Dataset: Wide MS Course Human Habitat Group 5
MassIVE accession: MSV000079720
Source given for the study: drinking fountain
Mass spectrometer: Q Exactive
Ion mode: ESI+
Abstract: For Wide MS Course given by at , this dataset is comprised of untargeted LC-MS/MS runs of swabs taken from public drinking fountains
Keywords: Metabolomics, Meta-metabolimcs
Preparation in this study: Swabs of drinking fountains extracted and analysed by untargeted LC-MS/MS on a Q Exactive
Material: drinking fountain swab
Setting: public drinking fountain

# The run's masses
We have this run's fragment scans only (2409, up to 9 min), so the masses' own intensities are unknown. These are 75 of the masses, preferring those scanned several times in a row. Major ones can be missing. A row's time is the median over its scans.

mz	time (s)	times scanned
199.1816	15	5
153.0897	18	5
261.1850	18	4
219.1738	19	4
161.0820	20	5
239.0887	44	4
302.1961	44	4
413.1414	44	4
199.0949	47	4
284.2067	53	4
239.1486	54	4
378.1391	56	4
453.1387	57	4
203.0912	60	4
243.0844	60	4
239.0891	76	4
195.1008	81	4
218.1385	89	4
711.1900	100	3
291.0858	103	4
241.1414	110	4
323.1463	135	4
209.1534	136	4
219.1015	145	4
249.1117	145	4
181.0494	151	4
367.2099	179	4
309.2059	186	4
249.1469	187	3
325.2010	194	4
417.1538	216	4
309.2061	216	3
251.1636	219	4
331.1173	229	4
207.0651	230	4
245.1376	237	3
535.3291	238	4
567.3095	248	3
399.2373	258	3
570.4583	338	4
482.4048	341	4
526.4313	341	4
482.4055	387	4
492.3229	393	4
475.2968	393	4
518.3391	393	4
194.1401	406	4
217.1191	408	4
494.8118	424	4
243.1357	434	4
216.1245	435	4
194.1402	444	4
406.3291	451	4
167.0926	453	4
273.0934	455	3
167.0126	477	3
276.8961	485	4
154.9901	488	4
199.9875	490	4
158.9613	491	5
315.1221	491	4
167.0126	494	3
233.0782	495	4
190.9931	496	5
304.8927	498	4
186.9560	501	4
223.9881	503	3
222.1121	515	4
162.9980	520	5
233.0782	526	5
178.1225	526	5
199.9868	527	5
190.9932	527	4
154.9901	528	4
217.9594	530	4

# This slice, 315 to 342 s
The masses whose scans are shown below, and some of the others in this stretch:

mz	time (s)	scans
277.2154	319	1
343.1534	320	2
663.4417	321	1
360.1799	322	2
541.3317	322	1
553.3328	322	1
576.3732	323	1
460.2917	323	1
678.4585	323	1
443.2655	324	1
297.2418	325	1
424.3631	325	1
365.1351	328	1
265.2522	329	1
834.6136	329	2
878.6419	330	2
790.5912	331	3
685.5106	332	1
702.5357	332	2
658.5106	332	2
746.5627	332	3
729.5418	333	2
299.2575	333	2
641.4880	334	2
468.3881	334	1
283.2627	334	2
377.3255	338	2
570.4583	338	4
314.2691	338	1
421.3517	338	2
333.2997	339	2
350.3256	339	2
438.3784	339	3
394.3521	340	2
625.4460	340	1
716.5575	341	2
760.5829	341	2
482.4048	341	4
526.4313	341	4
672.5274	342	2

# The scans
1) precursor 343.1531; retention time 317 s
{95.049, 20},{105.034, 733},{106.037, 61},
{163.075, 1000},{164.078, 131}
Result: Likely Di(propylene glycol) dibenzoate, CC(COCC(C)OC(=O)c1ccccc1)OC(=O)c1ccccc1 or a close isomer (C20H22O5, [M+H]+). Confidence 0.84. Class: Benzene and substituted derivatives.
Structure candidates for C20H22O5 [M+H]+, most likely first:
- Di(propylene glycol) dibenzoate, CC(COCC(C)OC(=O)c1ccccc1)OC(=O)c1ccccc1: 0.31
- 2-(2-benzoyloxypropoxy)propyl benzoate, CC(COC(=O)c1ccccc1)OCC(C)OC(=O)c1ccccc1: 0.11
- 3-(3-benzoyloxypropoxy)propyl benzoate, O=C(OCCCOCCCOC(=O)c1ccccc1)c1ccccc1: 0.10
- 2-(1-benzoyloxypropan-2-yloxy)propyl benzoate, CC(COC(=O)c1ccccc1)OC(C)COC(=O)c1ccccc1: 0.09
- other: 0.39
Peaks:
- 105.034: C7H5O+
- 163.075: C10H11O2+ loss of C10H12O3

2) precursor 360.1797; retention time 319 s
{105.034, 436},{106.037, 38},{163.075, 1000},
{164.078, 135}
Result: Appears at about the same time as scan 1, and the two masses fit one molecule, C20H22O5, as [M+H]+ there and [M+NH4]+ here. [M+NH4]+ of C20H22O5; best candidate, uncertain: Di(propylene glycol) dibenzoate, CC(COCC(C)OC(=O)c1ccccc1)OC(=O)c1ccccc1. Confidence 0.53. Class: Benzene and substituted derivatives.
Structure candidates for C20H22O5 [M+NH4]+, most likely first:
- Di(propylene glycol) dibenzoate, CC(COCC(C)OC(=O)c1ccccc1)OC(=O)c1ccccc1: 0.53
- 2-(2-benzoyloxypropoxy)propyl benzoate, CC(COC(=O)c1ccccc1)OCC(C)OC(=O)c1ccccc1: 0.14
- 2-(1-benzoyloxypropan-2-yloxy)propyl benzoate, CC(COC(=O)c1ccccc1)OC(C)COC(=O)c1ccccc1: 0.06
- 3-(3-benzoyloxypropoxy)propyl benzoate, O=C(OCCCOCCCOC(=O)c1ccccc1)c1ccccc1: 0.04
- other: 0.23
Peaks:
- 105.034: C7H5O+
- 163.075: C10H11O2+ loss of C10H15NO3

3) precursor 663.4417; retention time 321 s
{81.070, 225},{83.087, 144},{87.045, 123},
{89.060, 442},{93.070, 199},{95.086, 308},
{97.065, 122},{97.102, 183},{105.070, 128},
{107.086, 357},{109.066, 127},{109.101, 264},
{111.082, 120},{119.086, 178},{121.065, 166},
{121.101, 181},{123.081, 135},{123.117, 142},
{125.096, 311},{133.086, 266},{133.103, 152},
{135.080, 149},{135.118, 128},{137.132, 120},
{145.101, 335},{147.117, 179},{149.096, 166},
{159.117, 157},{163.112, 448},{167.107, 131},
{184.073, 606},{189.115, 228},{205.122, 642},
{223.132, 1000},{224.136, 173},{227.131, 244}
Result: Fragments with one fitting formula: 159.117 C12H15+, 147.117 C11H15+, 145.101 C11H13+, 137.132 C10H17+, 133.086 C6H13O3+, 123.117 C9H15+, 121.065 C8H9O+, 119.086 C9H11+, 109.101 C8H13+, 107.086 C8H11+, 105.070 C8H9+, 97.102 C7H13+, 97.065 C6H9O+, 95.086 C7H11+, 93.070 C7H9+, 89.060 C4H9O2+, 87.045 C4H7O2+, 81.070 C6H9+. Often a marker: 133.086 (polyethylene glycol unit), 89.060 (polyethylene glycol unit); isomers are possible.

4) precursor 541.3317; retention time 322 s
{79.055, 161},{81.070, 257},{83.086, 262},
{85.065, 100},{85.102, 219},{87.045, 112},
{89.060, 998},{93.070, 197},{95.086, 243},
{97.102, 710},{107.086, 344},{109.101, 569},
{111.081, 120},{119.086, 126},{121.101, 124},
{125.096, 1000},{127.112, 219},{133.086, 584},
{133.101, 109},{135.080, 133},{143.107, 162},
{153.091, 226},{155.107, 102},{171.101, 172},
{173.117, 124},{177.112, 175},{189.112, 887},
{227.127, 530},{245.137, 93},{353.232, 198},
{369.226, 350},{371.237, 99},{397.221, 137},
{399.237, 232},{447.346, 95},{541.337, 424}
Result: Ranked ion formulas (unconfirmed): C24H49N2O11+, score 0.46; C27H50NaO9+, score 0.12. Fragments with one fitting formula: 155.107 C9H15O2+, 143.107 C8H15O2+, 133.101 C10H13+, 133.086 C6H13O3+, 127.112 C8H15O+, 119.086 C9H11+, 111.081 C7H11O+, 109.101 C8H13+, 107.086 C8H11+, 97.102 C7H13+, 95.086 C7H11+, 93.070 C7H9+, 89.060 C4H9O2+, 87.045 C4H7O2+, 85.102 C6H13+, 85.065 C5H9O+, 83.086 C6H11+, 81.070 C6H9+, 79.055 C6H7+. Often a marker: 133.086 (polyethylene glycol unit), 89.060 (polyethylene glycol unit); isomers are possible.

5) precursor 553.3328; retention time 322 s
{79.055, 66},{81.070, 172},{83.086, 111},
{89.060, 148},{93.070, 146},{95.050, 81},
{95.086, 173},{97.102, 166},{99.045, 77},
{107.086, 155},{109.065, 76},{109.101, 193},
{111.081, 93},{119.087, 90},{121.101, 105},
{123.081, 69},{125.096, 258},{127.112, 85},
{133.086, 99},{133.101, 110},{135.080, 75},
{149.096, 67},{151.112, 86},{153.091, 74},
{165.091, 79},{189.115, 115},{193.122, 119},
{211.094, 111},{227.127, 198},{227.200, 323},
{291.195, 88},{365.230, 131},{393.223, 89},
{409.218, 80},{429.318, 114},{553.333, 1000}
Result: Tentative composition C28H50NaO9+.
Peaks:
- 79.055: C6H7+
- 81.070: C6H9+
- 83.086: C6H11+
- 89.060: C4H9O2+
- 93.070: C7H9+
- 95.050: C6H7O+
- 95.086: C7H11+
- 97.102: C7H13+
- 107.086: C8H11+
- 109.065: C7H9O+
- 109.101: C8H13+
- 111.081: C7H11O+
- 127.112: C8H15O+
- 133.086: C6H13O3+
- 133.101: C10H13+
- 151.112: C10H15O+
- 165.091: C10H13O2+
- 193.122: C12H17O2+
- 211.094: C9H16NaO4+
- 227.127: C12H19O4+
- 227.200: C14H27O2+
- 291.195: C18H27O3+
- 365.230: C19H34NaO5+ loss of C9H16O4
- 393.223: C20H34NaO6+ loss of C8H16O3
- 409.218: C20H34NaO7+ loss of C8H16O2
- 429.318: C22H46NaO6+ loss of C6H4O3
- 553.333: precursor

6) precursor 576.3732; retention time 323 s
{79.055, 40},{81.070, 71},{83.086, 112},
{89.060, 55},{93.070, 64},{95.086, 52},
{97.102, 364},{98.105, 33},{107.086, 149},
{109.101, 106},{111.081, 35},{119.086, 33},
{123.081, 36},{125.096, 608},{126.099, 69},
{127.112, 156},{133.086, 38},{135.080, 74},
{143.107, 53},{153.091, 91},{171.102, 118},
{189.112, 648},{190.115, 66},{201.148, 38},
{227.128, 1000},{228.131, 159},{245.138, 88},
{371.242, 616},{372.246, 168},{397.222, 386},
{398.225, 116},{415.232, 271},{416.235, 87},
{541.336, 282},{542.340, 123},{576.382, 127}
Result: Tentative composition C29H54NO10+.
Peaks:
- 79.055: C6H7+
- 81.070: C6H9+
- 83.086: C6H11+
- 89.060: C4H9O2+
- 93.070: C7H9+
- 95.086: C7H11+
- 97.102: C7H13+
- 107.086: C8H11+
- 109.101: C8H13+
- 127.112: C8H15O+
- 143.107: C8H15O2+
- 171.102: C9H15O3+
- 189.112: C9H17O4+
- 227.128: C12H19O4+
- 245.138: C12H21O5+
- 371.242: C20H35O6+
- 415.232: C21H35O8+ loss of C8H19NO2
- 541.336: C29H49O9+ loss of H2O + NH3

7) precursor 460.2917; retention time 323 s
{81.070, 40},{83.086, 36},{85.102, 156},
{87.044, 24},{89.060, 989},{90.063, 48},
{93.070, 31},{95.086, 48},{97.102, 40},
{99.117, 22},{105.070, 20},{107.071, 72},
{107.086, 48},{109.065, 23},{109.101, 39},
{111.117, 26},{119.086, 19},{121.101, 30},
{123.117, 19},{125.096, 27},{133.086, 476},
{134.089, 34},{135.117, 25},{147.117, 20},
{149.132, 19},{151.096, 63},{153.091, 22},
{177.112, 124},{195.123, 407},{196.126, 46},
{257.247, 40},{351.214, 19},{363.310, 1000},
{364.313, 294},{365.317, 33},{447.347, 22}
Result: [M+NH4]+ of C20H42O8S; a weak lead is CCCCCCCCCCCCOCCOCCOCCOCCOS(=O)(=O)O or something close to it. This scan alone may not settle the call. Confidence 0.56.
Peaks:
- 85.102: C6H13+
- 89.060: C4H9O2+
- 95.086: C7H11+
- 97.102: C7H13+
- 107.071: C4H11O3+
- 107.086: C8H11+
- 133.086: C6H13O3+
- 151.096: C6H15O4+
- 177.112: C8H17O4+
- 195.123: C8H19O5+
- 257.247: C16H33O2+
- 363.310: C20H43O5+ loss of H3NO3S

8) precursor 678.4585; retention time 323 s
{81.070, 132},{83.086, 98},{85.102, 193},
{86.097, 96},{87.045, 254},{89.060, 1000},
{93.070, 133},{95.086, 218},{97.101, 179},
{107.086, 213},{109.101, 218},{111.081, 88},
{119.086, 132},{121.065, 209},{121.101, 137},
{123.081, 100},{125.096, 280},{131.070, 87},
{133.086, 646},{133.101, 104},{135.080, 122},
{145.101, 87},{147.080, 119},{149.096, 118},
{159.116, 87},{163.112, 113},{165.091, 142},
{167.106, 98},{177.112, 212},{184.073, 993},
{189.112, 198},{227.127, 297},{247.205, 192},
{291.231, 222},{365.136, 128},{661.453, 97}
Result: Ranked ion formulas (unconfirmed): C38H64NO9+, score 0.32. Fragments with one fitting formula: 159.116 C12H15+, 145.101 C11H13+, 133.101 C10H13+, 133.086 C6H13O3+, 131.070 C6H11O3+, 121.065 C8H9O+, 119.086 C9H11+, 111.081 C7H11O+, 109.101 C8H13+, 107.086 C8H11+, 97.101 C7H13+, 95.086 C7H11+, 93.070 C7H9+, 89.060 C4H9O2+, 87.045 C4H7O2+, 86.097 C5H12N+, 85.102 C6H13+, 83.086 C6H11+, 81.070 C6H9+. Often a marker: 133.086 (polyethylene glycol unit), 89.060 (polyethylene glycol unit); isomers are possible.

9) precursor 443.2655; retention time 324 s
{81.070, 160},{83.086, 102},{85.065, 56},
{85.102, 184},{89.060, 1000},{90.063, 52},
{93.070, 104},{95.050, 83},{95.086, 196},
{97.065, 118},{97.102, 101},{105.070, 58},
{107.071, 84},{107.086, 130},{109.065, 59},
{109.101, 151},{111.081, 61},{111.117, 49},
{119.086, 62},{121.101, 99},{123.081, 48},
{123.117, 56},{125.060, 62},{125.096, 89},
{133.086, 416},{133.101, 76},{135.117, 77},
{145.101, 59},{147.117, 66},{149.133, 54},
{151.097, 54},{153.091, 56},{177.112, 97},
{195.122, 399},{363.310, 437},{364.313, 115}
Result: Appears at about the same time as scan 7, and together they fit one molecule, C20H42O8S, as [M+NH4]+ there and [M+H]+ here. So this ion is probably C20H43O8S+.
Structure candidates for C20H42O8S [M+H]+, most likely first:
- CCCCCCCCCCCCOCCOCCOCCOCCOS(=O)(=O)O: 0.38
- other: 0.62
Peaks:
- 81.070: C6H9+
- 83.086: C6H11+
- 85.065: C5H9O+
- 85.102: C6H13+
- 89.060: C4H9O2+
- 93.070: C7H9+
- 95.050: C6H7O+
- 95.086: C7H11+
- 97.065: C6H9O+
- 97.102: C7H13+
- 105.070: C8H9+
- 107.071: C4H11O3+
- 107.086: C8H11+
- 109.065: C7H9O+
- 109.101: C8H13+
- 111.081: C7H11O+
- 111.117: C8H15+
- 119.086: C9H11+
- 123.117: C9H15+
- 125.060: C7H9O2+
- 133.086: C6H13O3+
- 133.101: C10H13+
- 135.117: C10H15+
- 145.101: C11H13+
- 147.117: C11H15+
- 149.133: C11H17+
- 151.097: C6H15O4+
- 177.112: C8H17O4+
- 195.122: C8H19O5+
- 363.310: C20H43O5+ loss of SO3

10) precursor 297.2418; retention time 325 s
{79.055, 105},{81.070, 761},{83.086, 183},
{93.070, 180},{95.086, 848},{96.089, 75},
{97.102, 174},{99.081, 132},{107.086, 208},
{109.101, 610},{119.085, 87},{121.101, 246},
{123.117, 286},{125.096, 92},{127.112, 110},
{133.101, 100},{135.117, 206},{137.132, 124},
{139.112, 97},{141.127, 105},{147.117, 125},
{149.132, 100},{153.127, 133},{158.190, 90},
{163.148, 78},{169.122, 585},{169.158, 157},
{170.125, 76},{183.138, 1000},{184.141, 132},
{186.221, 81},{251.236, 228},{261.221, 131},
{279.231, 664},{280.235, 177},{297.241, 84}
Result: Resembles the [M+H-H2O]+ spectrum of FA 18:2 (m/z 263.2369); the precursor differs by +H2O2. Ion formula C18H33O3+. The scaffold is a hypothesis.
Peaks:
- 79.055: C6H7+
- 81.070: C6H9+
- 83.086: C6H11+
- 93.070: C7H9+
- 95.086: C7H11+
- 97.102: C7H13+
- 99.081: C6H11O+ loss of C12H22O2
- 107.086: C8H11+ loss of C10H22O3
- 109.101: C8H13+ loss of C10H20O3
- 119.085: C9H11+
- 123.117: C9H15+ loss of C9H18O3
- 127.112: C8H15O+ loss of C10H18O2
- 133.101: C10H13+
- 135.117: C10H15+ loss of C8H18O3
- 137.132: C10H17+ loss of C8H16O3
- 141.127: C9H17O+ loss of C9H16O2
- 147.117: C11H15+
- 149.132: C11H17+ loss of C7H16O3
- 163.148: C12H19+ loss of C6H14O3
- 169.122: C10H17O2+ loss of C8H16O
- 183.138: C11H19O2+ loss of C7H14O
- 279.231: C18H31O2+ loss of H2O
- 297.241: precursor

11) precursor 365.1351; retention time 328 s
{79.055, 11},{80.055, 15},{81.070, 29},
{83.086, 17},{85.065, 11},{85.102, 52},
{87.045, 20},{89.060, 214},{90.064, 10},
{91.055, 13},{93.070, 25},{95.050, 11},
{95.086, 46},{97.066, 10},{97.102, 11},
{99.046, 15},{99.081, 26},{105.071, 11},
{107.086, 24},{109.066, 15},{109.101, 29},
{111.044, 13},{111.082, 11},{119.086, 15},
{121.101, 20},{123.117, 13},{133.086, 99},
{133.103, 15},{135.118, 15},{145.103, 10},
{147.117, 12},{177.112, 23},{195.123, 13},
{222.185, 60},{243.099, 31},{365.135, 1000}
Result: Likely formula C20H22O5 ([M+Na]+, ion C20H22NaO5+). Confidence 0.92.
Peaks:
- 79.055: C6H7+
- 81.070: C6H9+
- 83.086: C6H11+
- 85.065: C5H9O+
- 85.102: C6H13+
- 87.045: C4H7O2+
- 91.055: C7H7+
- 93.070: C7H9+
- 95.050: C6H7O+
- 95.086: C7H11+
- 97.102: C7H13+
- 99.081: C6H11O+
- 107.086: C8H11+
- 109.101: C8H13+
- 111.044: C6H7O2+
- 119.086: C9H11+
- 123.117: C9H15+
- 147.117: C11H15+
- 243.099: C13H16NaO3+ loss of C7H6O2
- 365.135: precursor

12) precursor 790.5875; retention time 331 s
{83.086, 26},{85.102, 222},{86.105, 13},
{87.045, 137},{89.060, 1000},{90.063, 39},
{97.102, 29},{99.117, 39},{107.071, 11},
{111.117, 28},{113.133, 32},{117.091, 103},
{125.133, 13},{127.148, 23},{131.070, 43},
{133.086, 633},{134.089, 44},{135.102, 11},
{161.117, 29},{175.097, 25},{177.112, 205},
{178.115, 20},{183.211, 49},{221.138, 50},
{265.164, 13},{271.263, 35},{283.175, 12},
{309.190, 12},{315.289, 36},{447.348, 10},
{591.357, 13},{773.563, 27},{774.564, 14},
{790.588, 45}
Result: Likely formula C39H80O14 ([M+NH4]+, ion C39H84NO14+). Confidence 0.90. Class: Organooxygen compounds.
Structure candidates for C39H80O14 [M+NH4]+, most likely first:
- CCCCCCCCCCCCCOCCOCCOCCOCCOCCOCCOCCOCCOCCOCCOCCOCCOCCO: 0.37
- CC(C)CCCCCCCCCCOCCOCCOCCOCCOCCOCCOCCOCCOCCOCCOCCOCCOCCO: 0.06
- other: 0.57
Peaks:
- 85.102: C6H13+
- 87.045: C4H7O2+
- 89.060: C4H9O2+
- 117.091: C6H13O2+
- 131.070: C6H11O3+
- 133.086: C6H13O3+
- 177.112: C8H17O4+
- 183.211: C13H27+
- 221.138: C10H21O5+
- 790.588: precursor

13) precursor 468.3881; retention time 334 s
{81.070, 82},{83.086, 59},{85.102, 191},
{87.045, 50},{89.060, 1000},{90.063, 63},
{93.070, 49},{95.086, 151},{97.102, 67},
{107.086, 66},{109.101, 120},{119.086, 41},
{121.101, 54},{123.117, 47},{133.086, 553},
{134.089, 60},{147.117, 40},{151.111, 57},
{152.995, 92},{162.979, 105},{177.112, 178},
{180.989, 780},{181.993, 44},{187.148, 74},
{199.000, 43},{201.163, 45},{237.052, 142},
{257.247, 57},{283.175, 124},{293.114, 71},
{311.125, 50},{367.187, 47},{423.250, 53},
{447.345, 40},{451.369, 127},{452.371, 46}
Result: Likely formula C24H50O7 ([M+NH4]+, ion C24H54NO7+). Confidence 0.93. Class: Organooxygen compounds.
Structure candidates for C24H50O7 [M+NH4]+, most likely first:
- Hexaethylene glycol monododecyl ether, CCCCCCCCCCCCOCCOCCOCCOCCOCCOCCO: 0.44
- other: 0.56
Peaks:
- 81.070: C6H9+
- 83.086: C6H11+
- 85.102: C6H13+
- 87.045: C4H7O2+
- 93.070: C7H9+
- 95.086: C7H11+
- 97.102: C7H13+
- 107.086: C8H11+
- 109.101: C8H13+
- 119.086: C9H11+
- 123.117: C9H15+
- 147.117: C11H15+
- 151.111: C10H15O+
- 187.148: C14H19+
- 201.163: C15H21+
- 257.247: C16H33O2+
- 283.175: C12H27O7+ loss of C12H27N

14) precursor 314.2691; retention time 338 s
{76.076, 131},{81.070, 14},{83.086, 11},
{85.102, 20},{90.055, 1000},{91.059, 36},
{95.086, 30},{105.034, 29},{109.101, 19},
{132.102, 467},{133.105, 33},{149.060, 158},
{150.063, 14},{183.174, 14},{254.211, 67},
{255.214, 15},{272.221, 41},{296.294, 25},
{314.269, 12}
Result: [M+H]+ of C18H35NO3; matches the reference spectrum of CCCCCCCCCCCCCCC(=O)NC(C)C(=O)O. Branching and double-bond position are not determined by this spectrum.
Peaks:
- 81.070: C6H9+
- 83.086: C6H11+
- 85.102: C6H13+
- 90.055: C3H8NO2+
- 95.086: C7H11+
- 109.101: C8H13+
- 132.102: C6H14NO2+ loss of C12H22O
- 183.174: C12H23O+ loss of C6H13NO2
- 254.211: C15H28NO2+ loss of C3H8O
- 272.221: C15H30NO3+ loss of C3H6
- 314.269: precursor

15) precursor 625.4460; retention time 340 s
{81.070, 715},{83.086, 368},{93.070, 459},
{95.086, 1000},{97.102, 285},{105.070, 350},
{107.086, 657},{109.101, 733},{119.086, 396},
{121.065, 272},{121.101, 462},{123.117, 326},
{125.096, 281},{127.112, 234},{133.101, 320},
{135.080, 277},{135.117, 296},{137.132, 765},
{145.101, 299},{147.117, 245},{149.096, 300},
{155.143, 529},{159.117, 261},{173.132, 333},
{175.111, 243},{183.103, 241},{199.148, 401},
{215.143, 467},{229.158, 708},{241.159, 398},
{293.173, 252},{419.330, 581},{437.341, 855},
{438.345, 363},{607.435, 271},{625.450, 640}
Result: Formula only (level 4): C39H60O6, [M+H]+.
Peaks:
- 81.070: C6H9+
- 83.086: C6H11+
- 93.070: C7H9+
- 95.086: C7H11+
- 97.102: C7H13+
- 105.070: C8H9+
- 107.086: C8H11+
- 109.101: C8H13+
- 119.086: C9H11+
- 121.065: C8H9O+
- 123.117: C9H15+
- 127.112: C8H15O+
- 133.101: C10H13+
- 135.117: C10H15+
- 137.132: C10H17+
- 145.101: C11H13+
- 147.117: C11H15+
- 155.143: C10H19O+
- 159.117: C12H15+
- 173.132: C13H17+
- 175.111: C12H15O+
- 183.103: C10H15O3+
- 199.148: C15H19+
- 215.143: C15H19O+
- 229.158: C16H21O+
- 241.159: C17H21O+
- 419.330: C30H43O+
- 437.341: C30H45O2+ loss of C9H16O4
- 607.435: C39H59O5+ loss of H2O
- 625.450: precursor

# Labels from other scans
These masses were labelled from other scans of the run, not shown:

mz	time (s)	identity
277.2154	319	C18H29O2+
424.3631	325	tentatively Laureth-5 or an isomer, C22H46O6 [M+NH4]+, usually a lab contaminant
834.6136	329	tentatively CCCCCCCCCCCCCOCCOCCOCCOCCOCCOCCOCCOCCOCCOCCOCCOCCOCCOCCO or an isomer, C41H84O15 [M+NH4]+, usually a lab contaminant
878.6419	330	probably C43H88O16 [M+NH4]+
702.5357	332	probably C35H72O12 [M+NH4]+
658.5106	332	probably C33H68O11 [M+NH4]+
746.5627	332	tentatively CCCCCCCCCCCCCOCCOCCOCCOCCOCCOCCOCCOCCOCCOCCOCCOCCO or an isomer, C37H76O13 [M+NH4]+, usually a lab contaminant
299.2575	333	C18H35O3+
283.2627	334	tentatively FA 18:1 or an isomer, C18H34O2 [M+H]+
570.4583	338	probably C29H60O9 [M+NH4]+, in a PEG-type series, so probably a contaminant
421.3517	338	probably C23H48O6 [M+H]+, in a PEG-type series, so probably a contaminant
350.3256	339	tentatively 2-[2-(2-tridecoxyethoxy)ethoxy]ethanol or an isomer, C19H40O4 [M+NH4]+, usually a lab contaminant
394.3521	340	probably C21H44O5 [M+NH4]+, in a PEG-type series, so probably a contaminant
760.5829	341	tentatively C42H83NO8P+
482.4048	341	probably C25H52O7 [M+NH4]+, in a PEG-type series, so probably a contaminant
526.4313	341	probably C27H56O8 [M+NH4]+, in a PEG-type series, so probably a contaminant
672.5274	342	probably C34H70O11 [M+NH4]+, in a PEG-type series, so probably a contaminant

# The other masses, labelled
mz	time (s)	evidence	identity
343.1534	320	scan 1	likely Di(propylene glycol) dibenzoate or an isomer, C20H22O5 [M+H]+, usually a lab contaminant
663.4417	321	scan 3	no label
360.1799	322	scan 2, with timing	probably [M+NH4]+ of the molecule that gives 343.1534 (likely Di(propylene glycol) dibenzoate or an isomer), usually a lab contaminant
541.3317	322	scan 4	no label
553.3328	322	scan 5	tentatively C28H50NaO9+
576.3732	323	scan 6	tentatively C29H54NO10+
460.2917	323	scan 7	tentatively CCCCCCCCCCCCOCCOCCOCCOCCOS(=O)(=O)O or an isomer, C20H42O8S [M+NH4]+, usually a lab contaminant
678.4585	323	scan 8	no label
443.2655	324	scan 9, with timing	probably [M+H]+ of the molecule that gives 460.2917 (tentatively CCCCCCCCCCCCOCCOCCOCCOCCOS(=O)(=O)O or an isomer), usually a lab contaminant
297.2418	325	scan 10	C18H33O3+
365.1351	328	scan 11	probably C20H22O5 [M+Na]+
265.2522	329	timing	probably [M+H-H2O]+ of the molecule that gives 283.2627 (tentatively FA 18:1 or an isomer)
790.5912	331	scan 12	probably C39H80O14 [M+NH4]+
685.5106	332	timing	probably [M+H]+ of the molecule that gives 702.5357 (C35H72O12)
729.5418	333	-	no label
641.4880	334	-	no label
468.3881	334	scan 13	probably C24H50O7 [M+NH4]+
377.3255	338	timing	probably [M+H]+ of the molecule that gives 394.3521 (C21H44O5), in a PEG-type series, so probably a contaminant
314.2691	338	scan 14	putatively CCCCCCCCCCCCCCC(=O)NC(C)C(=O)O or an isomer, C18H35NO3 [M+H]+
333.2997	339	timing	probably [M+H]+ of the molecule that gives 350.3256 (tentatively 2-[2-(2-tridecoxyethoxy)ethoxy]ethanol or an isomer), usually a lab contaminant
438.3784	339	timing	probably [M+NH4]+ of the molecule that gives 421.3517 (C23H48O6), in a PEG-type series, so probably a contaminant
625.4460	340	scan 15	probably C39H60O6 [M+H]+
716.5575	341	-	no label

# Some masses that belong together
- At 320 s, 2 masses probably come from one molecule, likely Di(propylene glycol) dibenzoate or an isomer (C20H22O5), usually a lab contaminant: 343.1534 [M+H]+ and 360.1799 [M+NH4]+.
- At 323 s, 2 masses probably come from one molecule, tentatively CCCCCCCCCCCCOCCOCCOCCOCCOS(=O)(=O)O or an isomer (C20H42O8S), usually a lab contaminant: 460.2917 [M+NH4]+ and 443.2655 [M+H]+.
- At 332 s, 2 masses probably come from one molecule, C35H72O12: 702.5357 [M+NH4]+ and 685.5106 [M+H]+.
- At 334 s, 2 masses probably come from one molecule, tentatively FA 18:1 or an isomer (C18H34O2): 283.2627 [M+H]+ and 265.2522 [M+H-H2O]+.
- At 338 s, 2 masses probably come from one molecule, C23H48O6, in a PEG-type series, so probably a contaminant: 421.3517 [M+H]+ and 438.3784 [M+NH4]+.
- At 339 s, 2 masses probably come from one molecule, tentatively 2-[2-(2-tridecoxyethoxy)ethoxy]ethanol or an isomer (C19H40O4), usually a lab contaminant: 350.3256 [M+NH4]+ and 333.2997 [M+H]+.
- At 340 s, 2 masses probably come from one molecule, C21H44O5, in a PEG-type series, so probably a contaminant: 394.3521 [M+NH4]+ and 377.3255 [M+H]+.